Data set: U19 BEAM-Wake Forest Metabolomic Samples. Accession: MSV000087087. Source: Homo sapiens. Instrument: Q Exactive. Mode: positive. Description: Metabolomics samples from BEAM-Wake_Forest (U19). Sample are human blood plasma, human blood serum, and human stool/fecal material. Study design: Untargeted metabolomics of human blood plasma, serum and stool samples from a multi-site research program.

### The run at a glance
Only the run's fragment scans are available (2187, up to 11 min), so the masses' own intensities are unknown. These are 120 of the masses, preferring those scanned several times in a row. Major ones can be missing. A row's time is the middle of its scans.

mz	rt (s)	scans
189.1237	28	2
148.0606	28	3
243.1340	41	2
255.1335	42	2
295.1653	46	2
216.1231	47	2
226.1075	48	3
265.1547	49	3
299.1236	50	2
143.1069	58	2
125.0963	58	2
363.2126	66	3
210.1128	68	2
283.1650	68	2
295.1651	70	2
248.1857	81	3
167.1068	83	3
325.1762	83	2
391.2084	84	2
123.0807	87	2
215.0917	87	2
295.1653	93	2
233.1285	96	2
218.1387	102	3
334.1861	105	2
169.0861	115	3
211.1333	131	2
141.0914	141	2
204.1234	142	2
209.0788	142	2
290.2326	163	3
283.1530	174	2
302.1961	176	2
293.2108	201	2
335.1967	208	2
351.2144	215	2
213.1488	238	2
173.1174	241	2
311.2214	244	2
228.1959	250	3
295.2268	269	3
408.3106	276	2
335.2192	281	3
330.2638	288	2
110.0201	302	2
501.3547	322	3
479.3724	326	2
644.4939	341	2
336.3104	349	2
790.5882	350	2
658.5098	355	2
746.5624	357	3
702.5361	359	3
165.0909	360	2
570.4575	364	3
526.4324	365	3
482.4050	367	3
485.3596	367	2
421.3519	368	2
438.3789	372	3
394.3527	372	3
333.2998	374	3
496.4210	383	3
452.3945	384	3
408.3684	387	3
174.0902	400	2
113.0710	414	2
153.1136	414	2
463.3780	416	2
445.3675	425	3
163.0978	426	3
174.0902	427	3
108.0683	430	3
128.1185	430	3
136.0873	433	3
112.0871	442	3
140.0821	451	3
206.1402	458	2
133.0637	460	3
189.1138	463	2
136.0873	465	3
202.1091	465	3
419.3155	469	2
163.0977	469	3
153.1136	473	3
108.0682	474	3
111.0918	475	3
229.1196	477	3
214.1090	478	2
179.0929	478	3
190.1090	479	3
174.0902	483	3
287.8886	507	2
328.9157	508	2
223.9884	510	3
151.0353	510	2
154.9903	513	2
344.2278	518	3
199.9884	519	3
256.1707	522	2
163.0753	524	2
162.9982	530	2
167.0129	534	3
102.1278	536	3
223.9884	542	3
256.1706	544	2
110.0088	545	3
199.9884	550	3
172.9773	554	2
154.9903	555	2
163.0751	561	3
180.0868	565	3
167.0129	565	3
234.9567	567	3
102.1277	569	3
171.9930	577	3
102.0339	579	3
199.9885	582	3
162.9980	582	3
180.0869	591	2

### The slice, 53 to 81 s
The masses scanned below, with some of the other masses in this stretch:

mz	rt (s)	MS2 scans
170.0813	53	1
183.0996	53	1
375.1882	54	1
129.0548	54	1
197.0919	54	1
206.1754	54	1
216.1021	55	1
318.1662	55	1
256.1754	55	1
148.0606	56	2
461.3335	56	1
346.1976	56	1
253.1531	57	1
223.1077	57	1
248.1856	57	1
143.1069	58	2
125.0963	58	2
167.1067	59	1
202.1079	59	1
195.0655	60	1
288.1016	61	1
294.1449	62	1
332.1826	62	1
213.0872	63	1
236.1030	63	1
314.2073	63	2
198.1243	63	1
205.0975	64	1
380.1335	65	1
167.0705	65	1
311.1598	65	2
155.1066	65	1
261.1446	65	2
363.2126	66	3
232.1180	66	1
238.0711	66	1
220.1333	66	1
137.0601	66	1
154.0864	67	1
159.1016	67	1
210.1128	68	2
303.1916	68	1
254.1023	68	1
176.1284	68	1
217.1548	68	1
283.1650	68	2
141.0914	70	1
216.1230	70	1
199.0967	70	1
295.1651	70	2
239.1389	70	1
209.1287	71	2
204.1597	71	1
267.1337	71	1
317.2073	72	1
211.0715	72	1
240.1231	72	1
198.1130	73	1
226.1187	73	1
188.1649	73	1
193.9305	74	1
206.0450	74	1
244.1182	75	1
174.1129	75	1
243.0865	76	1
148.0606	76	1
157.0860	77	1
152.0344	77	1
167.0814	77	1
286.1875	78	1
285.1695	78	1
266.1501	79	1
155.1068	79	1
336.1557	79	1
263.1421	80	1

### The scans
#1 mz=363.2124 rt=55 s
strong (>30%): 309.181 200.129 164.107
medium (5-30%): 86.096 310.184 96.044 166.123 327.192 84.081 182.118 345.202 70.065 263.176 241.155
Ion C16H31N2O7+, likely [M+H]+ of C16H30N2O7; structure open. (p = 0.98).
Annotated peaks:
70.065 C4H8N+
84.081 C5H10N+
86.096 C5H12N+
96.044 C5H6NO+
164.107 C10H14NO+
166.123 C10H16NO+
182.118 C10H16NO2+
200.129 C10H18NO3+
241.155 C12H21N2O3+
263.176 C15H23N2O2+
309.181 C16H25N2O4+
327.192 C16H27N2O5+
345.202 C16H29N2O6+

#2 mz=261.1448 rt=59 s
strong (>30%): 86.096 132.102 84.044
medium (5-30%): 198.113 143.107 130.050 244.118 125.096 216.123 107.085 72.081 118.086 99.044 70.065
[M+H]+ of C11H20N2O5. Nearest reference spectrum gamma-Glutamylleucine, CC(C)CC(N=C(O)CCC(N)C(=O)O)C(=O)O; the fit is partial, so an isomer is as likely. Belongs to Carboxylic acids and derivatives.
Annotated peaks:
84.044 C4H6NO+
86.096 C5H12N+
130.050 C5H8NO3+
132.102 C6H14NO2+
198.113 C10H16NO3+
244.118 C11H18NO5+

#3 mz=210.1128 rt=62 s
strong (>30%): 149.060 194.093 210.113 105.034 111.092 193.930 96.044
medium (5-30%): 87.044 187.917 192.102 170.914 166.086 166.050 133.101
Ion formula C11H16NO3+; adduct and structure open. (p = 0.99).
Annotated peaks:
87.044 C4H7O2+
96.044 C5H6NO+
105.034 C7H5O+
133.101 C10H13+
149.060 C9H9O2+
166.050 C8H8NO3+
166.086 C9H12NO2+
192.102 C11H14NO2+
210.113 C11H16NO3+ (precursor)

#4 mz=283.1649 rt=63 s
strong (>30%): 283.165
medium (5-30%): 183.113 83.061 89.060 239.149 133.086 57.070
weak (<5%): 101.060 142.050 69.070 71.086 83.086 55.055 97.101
Best ion formula, uncertain: C14H23N2O4+. Another ion of the same compound would help confirm this. (p = 0.76).
Annotated peaks:
55.055 C4H7+
57.070 C4H9+
69.070 C5H9+
71.086 C5H11+
83.061 C4H7N2+
83.086 C6H11+
97.101 C7H13+
101.060 C5H9O2+
142.050 C6H8NO3+
183.113 C9H15N2O2+
283.165 C14H23N2O4+ (precursor)

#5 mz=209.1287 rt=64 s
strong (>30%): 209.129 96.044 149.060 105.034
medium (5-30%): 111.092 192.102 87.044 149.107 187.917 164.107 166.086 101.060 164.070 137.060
Ion formula C11H17N2O2+; adduct and structure open. (p = 0.93).
Annotated peaks:
87.044 C4H7O2+
96.044 C5H6NO+
101.060 C5H9O2+
105.034 C7H5O+
111.092 C6H11N2+
137.060 C8H9O2+
149.060 C9H9O2+
149.107 C9H13N2+
164.070 C9H10NO2+
164.107 C10H14NO+
166.086 C9H12NO2+
192.102 C11H14NO2+
209.129 C11H17N2O2+ (precursor)

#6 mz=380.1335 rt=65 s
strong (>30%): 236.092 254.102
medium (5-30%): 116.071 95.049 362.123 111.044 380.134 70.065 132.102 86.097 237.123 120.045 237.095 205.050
Best ion formula, uncertain: C18H22NO8+. (p = 0.78).
Annotated peaks:
70.065 C4H8N+
86.097 C5H12N+
95.049 C6H7O+
111.044 C6H7O2+
116.071 C5H10NO2+
120.045 C7H6NO+
132.102 C6H14NO2+
205.050 C11H9O4+
236.092 C12H14NO4+
254.102 C12H16NO5+
362.123 C18H20NO7+
380.134 C18H22NO8+ (precursor)

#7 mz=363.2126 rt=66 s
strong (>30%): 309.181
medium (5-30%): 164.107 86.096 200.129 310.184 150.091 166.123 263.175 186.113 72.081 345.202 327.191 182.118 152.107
Ion C16H31N2O7+, likely [M+H]+ of C16H30N2O7; structure open. (p = 0.97).
Annotated peaks:
72.081 C4H10N+
86.096 C5H12N+
150.091 C9H12NO+
152.107 C9H14NO+
164.107 C10H14NO+
166.123 C10H16NO+
182.118 C10H16NO2+
186.113 C9H16NO3+
200.129 C10H18NO3+
263.175 C15H23N2O2+
309.181 C16H25N2O4+
327.191 C16H27N2O5+
345.202 C16H29N2O6+

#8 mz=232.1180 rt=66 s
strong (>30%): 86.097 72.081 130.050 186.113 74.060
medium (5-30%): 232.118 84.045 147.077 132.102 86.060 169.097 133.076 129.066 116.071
Ion C10H18NO5+, likely [M+H]+ of C10H17NO5; structure open. (p = 0.99). Likely class: Carboxylic acids and derivatives.
Annotated peaks:
72.081 C4H10N+
74.060 C3H8NO+
84.045 C4H6NO+
86.060 C4H8NO+
86.097 C5H12N+
116.071 C5H10NO2+
130.050 C5H8NO3+
132.102 C6H14NO2+
186.113 C9H16NO3+
232.118 C10H18NO5+ (precursor)

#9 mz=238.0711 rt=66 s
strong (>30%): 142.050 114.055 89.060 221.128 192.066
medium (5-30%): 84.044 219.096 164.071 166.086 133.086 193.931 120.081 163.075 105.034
Ion C11H12NO5+, likely [M+H]+ of C11H11NO5; structure open. (p = 0.96). Likely class: Carboxylic acids and derivatives.
Annotated peaks:
84.044 C4H6NO+
105.034 C7H5O+
114.055 C5H8NO2+
120.081 C8H10N+
142.050 C6H8NO3+
163.075 C10H11O2+
164.071 C9H10NO2+
166.086 C9H12NO2+
192.066 C10H10NO3+
Structure candidates for C11H11NO5 [M+H]+, most likely first:
O=C(CN1C(=O)CCC1C(=O)O)c1ccco1, p=43%
something else, p=57%

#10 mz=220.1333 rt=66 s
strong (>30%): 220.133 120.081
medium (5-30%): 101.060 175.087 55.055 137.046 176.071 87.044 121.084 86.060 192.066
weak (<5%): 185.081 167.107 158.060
Ion formula C13H18NO2+; adduct and structure open. (p = 0.93).
Annotated peaks:
55.055 C4H7+
86.060 C4H8NO+
87.044 C4H7O2+
101.060 C5H9O2+
120.081 C8H10N+
158.060 C10H8NO+
167.107 C10H15O2+
176.071 C10H10NO2+
220.133 C13H18NO2+ (precursor)

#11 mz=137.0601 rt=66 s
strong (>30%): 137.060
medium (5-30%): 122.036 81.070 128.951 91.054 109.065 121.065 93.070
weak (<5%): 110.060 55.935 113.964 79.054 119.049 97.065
Ion formula C8H9O2+; adduct and structure open. Possibly formed in the source. (p = 0.99).
Annotated peaks:
79.054 C6H7+
81.070 C6H9+
91.054 C7H7+
93.070 C7H9+
109.065 C7H9O+
119.049 C8H7O+
122.036 C7H6O2+•
137.060 C8H9O2+ (precursor)

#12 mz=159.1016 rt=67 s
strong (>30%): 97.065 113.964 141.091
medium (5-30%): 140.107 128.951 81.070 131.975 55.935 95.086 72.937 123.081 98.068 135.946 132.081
Ion C8H15O3+, likely [M+H]+ of C8H14O3; structure open. (p = 0.96).
Annotated peaks:
81.070 C6H9+
95.086 C7H11+
97.065 C6H9O+
123.081 C8H11O+
141.091 C8H13O2+

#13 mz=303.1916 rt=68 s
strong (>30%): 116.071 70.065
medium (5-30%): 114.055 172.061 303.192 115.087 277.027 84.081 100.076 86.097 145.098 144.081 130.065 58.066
Best ion formula, uncertain: C14H27N2O5+. (p = 0.81). Likely class: Carboxylic acids and derivatives.
Annotated peaks:
58.066 C3H8N+
70.065 C4H8N+
84.081 C5H10N+
86.097 C5H12N+
100.076 C5H10NO+
114.055 C5H8NO2+
115.087 C5H11N2O+
116.071 C5H10NO2+
130.065 C9H8N+
144.081 C10H10N+
145.098 C6H13N2O2+
172.061 C7H10NO4+
303.192 C14H27N2O5+ (precursor)
Structure candidates for C14H26N2O5 [M+H]+, most likely first:
9-[[(1S)-4-amino-1-carboxybutyl]amino]-9-oxononanoic acid, NCCCC(NC(=O)CCCCCCCC(=O)O)C(=O)O, p=20%
something else, p=80%

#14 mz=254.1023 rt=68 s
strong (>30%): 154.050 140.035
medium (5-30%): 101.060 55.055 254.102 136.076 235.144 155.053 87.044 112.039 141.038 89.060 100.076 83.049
Ion formula C12H16NO5+; adduct and structure open. (p = 0.99).
Annotated peaks:
55.055 C4H7+
83.049 C5H7O+
87.044 C4H7O2+
89.060 C4H9O2+
100.076 C5H10NO+
101.060 C5H9O2+
112.039 C5H6NO2+
136.076 C8H10NO+
140.035 C6H6NO3+
154.050 C7H8NO3+
254.102 C12H16NO5+ (precursor)

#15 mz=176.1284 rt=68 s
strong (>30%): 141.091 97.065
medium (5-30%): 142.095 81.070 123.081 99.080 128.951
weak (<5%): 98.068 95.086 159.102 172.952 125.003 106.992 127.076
Elutes with scan 12, and together they fit one molecule, C8H14O3, as [M+H]+ there and [M+NH4]+ here. So this ion is probably C8H18NO3+.
Annotated peaks:
81.070 C6H9+
95.086 C7H11+
97.065 C6H9O+
99.080 C6H11O+
123.081 C8H11O+
141.091 C8H13O2+
159.102 C8H15O3+
Structure candidates for C8H14O3 [M+NH4]+, most likely first:
5-ethyl-5-[(1R)-1-hydroxyethyl]oxolan-2-one, CCC1(C(C)O)CCC(=O)O1, p=5%
4-ethyl-5-oxohexanoic acid, CCC(CCC(=O)O)C(C)=O, p=5%
6-(1-hydroxyethyl)-5-methyloxan-2-one, CC(O)C1OC(=O)CCC1C, p=4%
something else, p=86%

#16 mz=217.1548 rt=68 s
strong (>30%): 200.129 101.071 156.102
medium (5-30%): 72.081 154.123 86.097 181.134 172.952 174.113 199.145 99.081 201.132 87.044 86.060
Ion C10H21N2O3+, likely [M+H]+ of C10H20N2O3; structure open. (p = 0.93).
Annotated peaks:
72.081 C4H10N+
86.060 C4H8NO+
86.097 C5H12N+
87.044 C4H7O2+
99.081 C6H11O+
101.071 C4H9N2O+
154.123 C9H16NO+
156.102 C8H14NO2+
174.113 C8H16NO3+
181.134 C10H17N2O+
199.145 C10H19N2O2+
200.129 C10H18NO3+
Structure candidates for C10H20N2O3 [M+H]+, most likely first:
CCCCCC(=O)NC(CCN)C(=O)O (in silico), p=21%
something else, p=79%

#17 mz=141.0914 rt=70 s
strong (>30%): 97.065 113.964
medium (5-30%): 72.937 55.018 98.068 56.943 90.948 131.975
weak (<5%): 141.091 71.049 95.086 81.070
Elutes with scan 12, and together they fit one molecule, C8H14O3, as [M+H]+ there and [M+H-H2O]+ here. The ion is then C8H13O2+.
Annotated peaks:
55.018 C3H3O+
97.065 C6H9O+
141.091 C8H13O2+ (precursor)
Structure candidates for C8H12O2 [M+H]+, most likely first:
ethenyl hex-2-enoate, C=COC(=O)C=CCCC, p=23%
6-ethenoxyhex-1-en-3-one, C=COCCCC(=O)C=C, p=7%
CCCC=CC(=O)CC=O (in silico), p=5%
5-oxooct-6-enal, CC=CC(=O)CCCC=O, p=4%
ethenyl 4-methylpent-2-enoate, C=COC(=O)C=CC(C)C, p=4%
something else, p=57%

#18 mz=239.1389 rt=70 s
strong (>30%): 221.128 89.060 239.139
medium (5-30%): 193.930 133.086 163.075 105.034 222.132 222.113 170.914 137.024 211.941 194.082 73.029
Best ion formula, uncertain: C12H19N2O3+. (p = 0.83).
Annotated peaks:
73.029 C3H5O2+
105.034 C7H5O+
137.024 C7H5O3+
163.075 C10H11O2+
194.082 C10H12NO3+
221.128 C12H17N2O2+
222.113 C12H16NO3+
239.139 C12H19N2O3+ (precursor)

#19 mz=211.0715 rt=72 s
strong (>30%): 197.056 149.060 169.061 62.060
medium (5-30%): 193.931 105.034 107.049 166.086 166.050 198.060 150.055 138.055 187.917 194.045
Ion C9H11N2O4+, likely [M+H]+ of C9H10N2O4; structure open. (p = 0.79).
Annotated peaks:
105.034 C7H5O+
107.049 C7H7O+
138.055 C7H8NO2+
150.055 C8H8NO2+
166.050 C8H8NO3+
169.061 C7H9N2O3+
194.045 C9H8NO4+
197.056 C8H9N2O4+

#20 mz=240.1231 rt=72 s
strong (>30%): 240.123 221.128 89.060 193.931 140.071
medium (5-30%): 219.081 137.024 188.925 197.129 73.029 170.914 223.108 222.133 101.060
Best ion formula, uncertain: C12H18NO4+. (p = 0.59).
Annotated peaks:
73.029 C3H5O2+
89.060 C4H9O2+
101.060 C5H9O2+
137.024 C7H5O3+
140.071 C7H10NO2+
240.123 C12H18NO4+ (precursor)

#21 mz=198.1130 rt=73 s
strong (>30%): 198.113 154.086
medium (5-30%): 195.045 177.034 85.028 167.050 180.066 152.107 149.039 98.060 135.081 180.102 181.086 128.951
Mass differences fit NH3 to 181.086, H2O to 180.102, CH2O2 to 152.107. Small ions: 154.086 C8H12NO2+, 152.107 C9H14NO+, 135.081 C9H11O+, 98.060 C5H8NO+, 85.028 C4H5O2+.

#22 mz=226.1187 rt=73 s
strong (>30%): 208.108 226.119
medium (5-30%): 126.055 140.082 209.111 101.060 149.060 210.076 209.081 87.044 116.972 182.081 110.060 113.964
Ion C10H16N3O3+, likely [M+H]+ of C10H15N3O3; structure open. (p = 0.92).
Annotated peaks:
87.044 C4H7O2+
101.060 C5H9O2+
110.060 C6H8NO+
126.055 C6H8NO2+
140.082 C6H10N3O+
149.060 C9H9O2+
182.081 C9H12NO3+
208.108 C10H14N3O2+
226.119 C10H16N3O3+ (precursor)

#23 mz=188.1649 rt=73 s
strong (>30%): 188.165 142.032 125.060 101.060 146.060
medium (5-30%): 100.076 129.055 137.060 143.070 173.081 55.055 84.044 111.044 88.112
Ion C10H22NO2+, likely [M+H]+ of C10H21NO2; structure open. Much of the strong signal is not assigned to this ion.

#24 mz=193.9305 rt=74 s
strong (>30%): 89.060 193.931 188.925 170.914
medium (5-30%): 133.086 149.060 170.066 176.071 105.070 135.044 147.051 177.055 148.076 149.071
No confident match or formula.

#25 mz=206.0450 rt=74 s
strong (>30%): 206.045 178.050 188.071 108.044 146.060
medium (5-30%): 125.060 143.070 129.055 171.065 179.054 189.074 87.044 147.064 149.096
Ion formula C10H8NO4+; adduct and structure open. (p = 0.99).
Annotated peaks:
108.044 C6H6NO+
178.050 C9H8NO3+
206.045 C10H8NO4+ (precursor)
Structure candidates for C10H7NO4 [M+H]+, most likely first:
xanthurenic acid, O=C(O)c1cc(O)c2cccc(O)c2n1, p=10%
something else, p=90%

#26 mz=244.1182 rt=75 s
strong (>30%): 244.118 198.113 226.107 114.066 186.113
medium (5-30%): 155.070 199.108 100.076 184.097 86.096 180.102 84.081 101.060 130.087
Ion C11H18NO5+, likely [M+H]+ of C11H17NO5; structure open. (p = 0.90). Likely class: Carboxylic acids and derivatives.
Annotated peaks:
84.081 C5H10N+
86.096 C5H12N+
100.076 C5H10NO+
101.060 C5H9O2+
130.087 C6H12NO2+
155.070 C8H11O3+
180.102 C10H14NO2+
184.097 C9H14NO3+
186.113 C9H16NO3+
198.113 C10H16NO3+
226.107 C11H16NO4+
244.118 C11H18NO5+ (precursor)
Structure candidates for C11H17NO5 [M+H]+, most likely first:
CC(C)C(NC(=O)CC=CCC(=O)O)C(=O)O (in silico), p=14%
something else, p=86%

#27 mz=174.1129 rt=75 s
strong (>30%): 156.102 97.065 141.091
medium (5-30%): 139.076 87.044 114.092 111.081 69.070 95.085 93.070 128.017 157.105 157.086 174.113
Ion formula C8H16NO3+; adduct and structure open. (p = 0.94).
Annotated peaks:
69.070 C5H9+
87.044 C4H7O2+
93.070 C7H9+
95.085 C7H11+
97.065 C6H9O+
111.081 C7H11O+
114.092 C6H12NO+
139.076 C8H11O2+
156.102 C8H14NO2+
157.086 C8H13O3+
174.113 C8H16NO3+ (precursor)

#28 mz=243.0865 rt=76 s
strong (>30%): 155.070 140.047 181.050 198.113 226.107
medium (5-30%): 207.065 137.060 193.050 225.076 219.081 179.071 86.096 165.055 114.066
Formula only (level 4): C11H14O6, [M+H]+.
Annotated peaks:
137.060 C8H9O2+
140.047 C7H8O3+•
155.070 C8H11O3+
165.055 C9H9O3+
179.071 C10H11O3+
181.050 C9H9O4+
193.050 C10H9O4+
207.065 C11H11O4+
225.076 C11H13O5+

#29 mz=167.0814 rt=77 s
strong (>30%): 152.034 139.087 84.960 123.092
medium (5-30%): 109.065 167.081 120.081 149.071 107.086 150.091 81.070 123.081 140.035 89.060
Ion C8H11N2O2+, likely [M+H]+ of C8H10N2O2; structure open.

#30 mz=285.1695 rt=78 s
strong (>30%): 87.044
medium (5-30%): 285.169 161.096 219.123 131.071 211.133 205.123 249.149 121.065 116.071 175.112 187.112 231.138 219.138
Ion C15H25O5+, likely [M+H]+ of C15H24O5; structure open. (p = 0.74).
Annotated peaks:
87.044 C4H7O2+
121.065 C8H9O+
131.071 C6H11O3+
175.112 C12H15O+
187.112 C13H15O+
205.123 C13H17O2+
211.133 C12H19O3+
219.123 C10H19O5+
219.138 C14H19O2+
231.138 C15H19O2+
249.149 C15H21O3+
285.169 C15H25O5+ (precursor)

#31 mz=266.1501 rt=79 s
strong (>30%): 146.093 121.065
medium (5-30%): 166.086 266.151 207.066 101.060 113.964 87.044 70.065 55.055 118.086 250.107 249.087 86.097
Best ion formula, uncertain: C13H20N3O3+. (p = 0.59).
Annotated peaks:
55.055 C4H7+
70.065 C4H8N+
86.097 C5H12N+
87.044 C4H7O2+
101.060 C5H9O2+
118.086 C5H12NO2+
121.065 C8H9O+
146.093 C5H12N3O2+
166.086 C9H12NO2+
266.151 C13H20N3O3+ (precursor)

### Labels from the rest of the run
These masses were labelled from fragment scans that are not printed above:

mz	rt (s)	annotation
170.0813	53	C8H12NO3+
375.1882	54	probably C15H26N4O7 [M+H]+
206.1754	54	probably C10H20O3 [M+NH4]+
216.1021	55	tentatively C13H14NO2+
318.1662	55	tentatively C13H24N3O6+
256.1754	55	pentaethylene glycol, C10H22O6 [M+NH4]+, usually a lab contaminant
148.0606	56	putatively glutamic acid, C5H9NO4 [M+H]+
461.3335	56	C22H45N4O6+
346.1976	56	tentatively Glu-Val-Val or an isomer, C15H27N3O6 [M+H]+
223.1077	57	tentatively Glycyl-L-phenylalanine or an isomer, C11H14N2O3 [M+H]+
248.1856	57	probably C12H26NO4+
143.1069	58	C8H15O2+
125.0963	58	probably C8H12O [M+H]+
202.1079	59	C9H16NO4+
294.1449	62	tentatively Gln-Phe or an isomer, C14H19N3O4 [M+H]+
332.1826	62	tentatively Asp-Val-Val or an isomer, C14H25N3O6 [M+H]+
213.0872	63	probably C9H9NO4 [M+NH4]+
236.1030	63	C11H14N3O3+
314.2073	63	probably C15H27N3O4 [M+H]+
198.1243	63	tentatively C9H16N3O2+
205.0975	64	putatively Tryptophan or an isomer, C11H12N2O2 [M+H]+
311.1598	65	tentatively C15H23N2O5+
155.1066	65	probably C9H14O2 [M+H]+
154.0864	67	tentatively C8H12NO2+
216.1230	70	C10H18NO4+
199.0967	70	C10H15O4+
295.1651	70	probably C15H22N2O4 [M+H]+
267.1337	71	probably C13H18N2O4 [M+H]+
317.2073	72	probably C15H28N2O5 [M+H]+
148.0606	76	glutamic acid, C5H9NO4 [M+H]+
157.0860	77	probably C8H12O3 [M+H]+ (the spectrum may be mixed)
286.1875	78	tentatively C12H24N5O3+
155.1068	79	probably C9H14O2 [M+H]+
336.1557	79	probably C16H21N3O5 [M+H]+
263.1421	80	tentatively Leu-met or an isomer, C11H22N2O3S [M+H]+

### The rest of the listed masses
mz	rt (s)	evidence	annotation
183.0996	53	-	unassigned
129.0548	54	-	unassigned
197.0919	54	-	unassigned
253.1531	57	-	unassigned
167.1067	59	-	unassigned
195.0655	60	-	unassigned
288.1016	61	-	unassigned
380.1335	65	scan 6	tentatively C18H22NO8+
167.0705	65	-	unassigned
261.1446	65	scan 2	tentatively gamma-Glutamylleucine or an isomer, C11H20N2O5 [M+H]+
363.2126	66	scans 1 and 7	probably C16H30N2O7 [M+H]+
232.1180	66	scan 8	probably C10H17NO5 [M+H]+
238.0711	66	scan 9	probably C11H11NO5 [M+H]+
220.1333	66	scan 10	C13H18NO2+
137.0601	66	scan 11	C8H9O2+
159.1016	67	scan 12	probably C8H14O3 [M+H]+
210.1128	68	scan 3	C11H16NO3+
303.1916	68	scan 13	tentatively C14H27N2O5+
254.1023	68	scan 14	C12H16NO5+
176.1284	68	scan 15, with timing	probably [M+NH4]+ of the molecule that gives 159.1016 (C8H14O3)
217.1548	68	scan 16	probably C10H20N2O3 [M+H]+
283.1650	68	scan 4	tentatively C14H23N2O4+
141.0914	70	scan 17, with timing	probably [M+H-H2O]+ of the molecule that gives 159.1016 (C8H14O3)
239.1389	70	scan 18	tentatively C12H19N2O3+
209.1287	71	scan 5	C11H17N2O2+
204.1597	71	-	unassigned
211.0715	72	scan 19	probably C9H10N2O4 [M+H]+
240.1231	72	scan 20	tentatively C12H18NO4+
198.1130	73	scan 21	unassigned
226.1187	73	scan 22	probably C10H15N3O3 [M+H]+
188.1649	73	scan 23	probably C10H21NO2 [M+H]+ (the spectrum may be mixed)
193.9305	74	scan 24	unassigned
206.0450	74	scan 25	C10H8NO4+
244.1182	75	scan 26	probably C11H17NO5 [M+H]+
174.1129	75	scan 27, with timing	probably [M+NH4]+ of the molecule that gives 157.0860 (C8H12O3)
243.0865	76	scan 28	probably C11H14O6 [M+H]+
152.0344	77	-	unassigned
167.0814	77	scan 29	probably C8H10N2O2 [M+H]+
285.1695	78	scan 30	probably C15H24O5 [M+H]+
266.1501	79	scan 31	tentatively C13H20N3O3+

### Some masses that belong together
- At 67 s, 3 masses probably come from one molecule, C8H14O3: 159.1016 [M+H]+, 176.1284 [M+NH4]+ and 141.0914 [M+H-H2O]+.
- At 77 s, 2 masses probably come from one molecule, C8H12O3: 157.0860 [M+H]+ and 174.1129 [M+NH4]+.